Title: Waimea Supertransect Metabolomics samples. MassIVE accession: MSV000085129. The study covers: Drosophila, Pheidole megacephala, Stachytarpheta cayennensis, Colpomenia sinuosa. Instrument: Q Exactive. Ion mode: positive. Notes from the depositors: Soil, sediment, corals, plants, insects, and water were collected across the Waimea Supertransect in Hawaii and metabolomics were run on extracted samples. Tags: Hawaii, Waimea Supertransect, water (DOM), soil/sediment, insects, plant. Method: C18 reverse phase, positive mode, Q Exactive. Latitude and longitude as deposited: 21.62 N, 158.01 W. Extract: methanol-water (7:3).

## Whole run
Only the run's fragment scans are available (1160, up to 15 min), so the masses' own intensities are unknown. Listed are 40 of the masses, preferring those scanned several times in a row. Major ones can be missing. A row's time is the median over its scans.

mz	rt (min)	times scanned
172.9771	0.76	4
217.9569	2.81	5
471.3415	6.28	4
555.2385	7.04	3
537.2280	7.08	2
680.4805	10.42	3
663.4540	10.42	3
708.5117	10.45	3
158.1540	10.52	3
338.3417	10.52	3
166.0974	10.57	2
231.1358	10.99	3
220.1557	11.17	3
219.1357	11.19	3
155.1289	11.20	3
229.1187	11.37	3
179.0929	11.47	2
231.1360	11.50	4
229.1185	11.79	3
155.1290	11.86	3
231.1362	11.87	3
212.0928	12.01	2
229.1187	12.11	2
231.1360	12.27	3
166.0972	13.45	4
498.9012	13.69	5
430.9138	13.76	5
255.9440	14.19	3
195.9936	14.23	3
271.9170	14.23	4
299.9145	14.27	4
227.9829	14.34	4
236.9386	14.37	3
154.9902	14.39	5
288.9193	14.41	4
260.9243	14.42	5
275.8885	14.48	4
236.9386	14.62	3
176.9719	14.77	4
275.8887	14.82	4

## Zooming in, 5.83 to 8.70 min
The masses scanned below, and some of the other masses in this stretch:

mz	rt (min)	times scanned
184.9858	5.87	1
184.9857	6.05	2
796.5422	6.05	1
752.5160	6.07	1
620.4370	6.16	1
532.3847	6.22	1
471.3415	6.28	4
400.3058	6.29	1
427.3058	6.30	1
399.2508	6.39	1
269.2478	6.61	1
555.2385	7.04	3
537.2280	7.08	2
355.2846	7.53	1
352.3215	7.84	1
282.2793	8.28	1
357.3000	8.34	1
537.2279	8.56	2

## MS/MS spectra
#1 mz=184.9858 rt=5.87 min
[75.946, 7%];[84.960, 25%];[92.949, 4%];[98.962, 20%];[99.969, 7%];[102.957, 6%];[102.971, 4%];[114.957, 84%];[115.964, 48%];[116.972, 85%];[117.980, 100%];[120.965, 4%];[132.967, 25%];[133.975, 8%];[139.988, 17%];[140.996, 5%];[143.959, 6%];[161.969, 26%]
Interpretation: Reads as inorganic or metal-containing ion.

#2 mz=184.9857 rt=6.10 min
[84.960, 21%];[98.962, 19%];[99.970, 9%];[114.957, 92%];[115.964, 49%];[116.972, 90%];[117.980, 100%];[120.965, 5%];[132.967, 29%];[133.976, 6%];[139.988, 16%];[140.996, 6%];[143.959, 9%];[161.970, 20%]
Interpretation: Reads as inorganic or metal-containing ion.

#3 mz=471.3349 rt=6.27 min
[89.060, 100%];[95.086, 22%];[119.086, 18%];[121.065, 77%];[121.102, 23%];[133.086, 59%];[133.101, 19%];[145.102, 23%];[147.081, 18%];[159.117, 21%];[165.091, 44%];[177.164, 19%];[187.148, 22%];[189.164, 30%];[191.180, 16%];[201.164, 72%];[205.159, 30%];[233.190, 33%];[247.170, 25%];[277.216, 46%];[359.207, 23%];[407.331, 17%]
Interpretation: Small ions: 159.117 C12H15+, 145.102 C11H13+, 133.101 C10H13+, 133.086 C6H13O3+, 121.102 C9H13+, 121.065 C8H9O+, 119.086 C9H11+, 95.086 C7H11+, 89.060 C4H9O2+. Commonly read as 133.086 (polyethylene glycol unit), 89.060 (polyethylene glycol unit), though other structures fit. No formula scored well. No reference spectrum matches.

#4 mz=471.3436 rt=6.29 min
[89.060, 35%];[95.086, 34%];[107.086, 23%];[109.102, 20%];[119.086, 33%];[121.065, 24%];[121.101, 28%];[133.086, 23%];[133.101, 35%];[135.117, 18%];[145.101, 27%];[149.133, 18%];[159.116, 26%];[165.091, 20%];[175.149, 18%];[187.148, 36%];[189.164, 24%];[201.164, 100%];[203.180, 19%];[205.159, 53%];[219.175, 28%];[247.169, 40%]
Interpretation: Small ions: 149.133 C11H17+, 145.101 C11H13+, 135.117 C10H15+, 133.101 C10H13+, 133.086 C6H13O3+, 121.101 C9H13+, 121.065 C8H9O+, 119.086 C9H11+, 109.102 C8H13+, 107.086 C8H11+, 95.086 C7H11+, 89.060 C4H9O2+. Commonly read as 133.086 (polyethylene glycol unit), 89.060 (polyethylene glycol unit), though other structures fit. No formula scored well. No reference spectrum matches.

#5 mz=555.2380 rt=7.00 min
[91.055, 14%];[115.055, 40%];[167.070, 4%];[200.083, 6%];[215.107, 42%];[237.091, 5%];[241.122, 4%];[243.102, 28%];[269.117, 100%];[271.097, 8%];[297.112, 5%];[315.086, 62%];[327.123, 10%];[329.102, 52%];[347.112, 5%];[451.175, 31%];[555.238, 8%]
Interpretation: Ion formula probably C34H35O7+.
Assigned peaks:
m/z 555.238 precursor
m/z 451.175 C26H27O7+ (loss of C8H8)
m/z 329.102 C18H17O6+
m/z 327.123 C19H19O5+
m/z 315.086 C17H15O6+
m/z 297.112 C18H17O4+
m/z 271.097 C16H15O4+
m/z 269.117 C17H17O3+
m/z 243.102 C15H15O3+
m/z 241.122 C16H17O2+
m/z 237.091 C16H13O2+
m/z 215.107 C14H15O2+
m/z 167.070 C9H11O3+
m/z 115.055 C9H7+
m/z 91.055 C7H7+

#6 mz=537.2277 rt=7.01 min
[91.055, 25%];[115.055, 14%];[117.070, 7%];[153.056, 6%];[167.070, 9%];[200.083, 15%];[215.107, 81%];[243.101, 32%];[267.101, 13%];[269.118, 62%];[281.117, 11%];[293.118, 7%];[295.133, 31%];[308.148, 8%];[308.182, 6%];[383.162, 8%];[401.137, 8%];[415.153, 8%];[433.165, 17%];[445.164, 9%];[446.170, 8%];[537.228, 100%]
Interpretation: Ion formula probably C34H33O6+. Likely class: Flavonoids.
Assigned peaks:
m/z 537.228 precursor
m/z 433.165 C26H25O6+ (loss of C8H8)
m/z 295.133 C19H19O3+
m/z 293.118 C19H17O3+
m/z 281.117 C18H17O3+
m/z 269.118 C17H17O3+
m/z 215.107 C14H15O2+
m/z 200.083 C13H12O2+•
m/z 167.070 C9H11O3+
m/z 153.056 C8H9O3+
m/z 117.070 C9H9+
m/z 115.055 C9H7+
m/z 91.055 C7H7+

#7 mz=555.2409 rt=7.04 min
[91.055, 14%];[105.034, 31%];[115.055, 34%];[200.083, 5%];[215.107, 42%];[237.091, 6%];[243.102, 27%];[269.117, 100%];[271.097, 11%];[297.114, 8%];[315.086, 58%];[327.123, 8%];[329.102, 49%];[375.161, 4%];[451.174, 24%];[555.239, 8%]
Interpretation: Ion formula probably C34H35O7+.
Assigned peaks:
m/z 555.239 precursor
m/z 375.161 C24H23O4+ (loss of C10H12O3)
m/z 329.102 C18H17O6+
m/z 327.123 C19H19O5+
m/z 297.114 C18H17O4+
m/z 271.097 C16H15O4+
m/z 243.102 C15H15O3+
m/z 237.091 C16H13O2+
m/z 215.107 C14H15O2+
m/z 115.055 C9H7+
m/z 105.034 C7H5O+
m/z 91.055 C7H7+

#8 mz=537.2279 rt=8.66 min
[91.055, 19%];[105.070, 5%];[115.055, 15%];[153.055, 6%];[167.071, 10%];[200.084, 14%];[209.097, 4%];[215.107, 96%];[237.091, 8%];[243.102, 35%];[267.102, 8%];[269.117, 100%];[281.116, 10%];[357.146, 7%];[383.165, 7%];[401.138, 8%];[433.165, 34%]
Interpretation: Ion formula probably C34H33O6+. Likely class: Flavonoids.
Assigned peaks:
m/z 433.165 C26H25O6+ (loss of C8H8)
m/z 383.165 C26H23O3+ (loss of C8H10O3)
m/z 269.117 C17H17O3+
m/z 267.102 C17H15O3+
m/z 243.102 C15H15O3+
m/z 215.107 C14H15O2+
m/z 209.097 C15H13O+
m/z 200.084 C13H12O2+•
m/z 167.071 C9H11O3+
m/z 153.055 C8H9O3+
m/z 115.055 C9H7+
m/z 105.070 C8H9+
m/z 91.055 C7H7+

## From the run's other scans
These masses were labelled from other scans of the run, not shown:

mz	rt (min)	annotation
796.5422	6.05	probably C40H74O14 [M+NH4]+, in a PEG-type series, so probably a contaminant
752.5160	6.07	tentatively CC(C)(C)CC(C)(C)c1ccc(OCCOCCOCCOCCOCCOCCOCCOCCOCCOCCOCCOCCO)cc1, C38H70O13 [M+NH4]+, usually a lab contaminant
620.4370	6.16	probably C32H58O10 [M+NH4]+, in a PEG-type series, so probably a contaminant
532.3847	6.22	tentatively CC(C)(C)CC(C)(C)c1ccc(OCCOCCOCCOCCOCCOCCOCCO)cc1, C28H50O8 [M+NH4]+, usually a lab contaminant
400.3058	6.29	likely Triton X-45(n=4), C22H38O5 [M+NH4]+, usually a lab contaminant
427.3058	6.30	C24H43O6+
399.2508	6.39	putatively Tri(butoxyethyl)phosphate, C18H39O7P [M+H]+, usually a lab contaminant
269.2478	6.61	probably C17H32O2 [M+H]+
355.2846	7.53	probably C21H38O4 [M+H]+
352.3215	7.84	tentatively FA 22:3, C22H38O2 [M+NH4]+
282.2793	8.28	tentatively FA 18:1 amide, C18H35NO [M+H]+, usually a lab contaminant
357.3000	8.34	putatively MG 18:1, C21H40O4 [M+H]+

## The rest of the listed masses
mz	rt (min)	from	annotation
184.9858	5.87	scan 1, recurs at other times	probably an inorganic or metal-containing ion (perhaps background, or a peak's tail)
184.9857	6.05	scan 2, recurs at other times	probably an inorganic or metal-containing ion (perhaps background, or a peak's tail)
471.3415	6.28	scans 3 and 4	unlabelled
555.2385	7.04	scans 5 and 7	tentatively C34H35O7+
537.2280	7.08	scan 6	tentatively C34H33O6+
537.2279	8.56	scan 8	tentatively C34H33O6+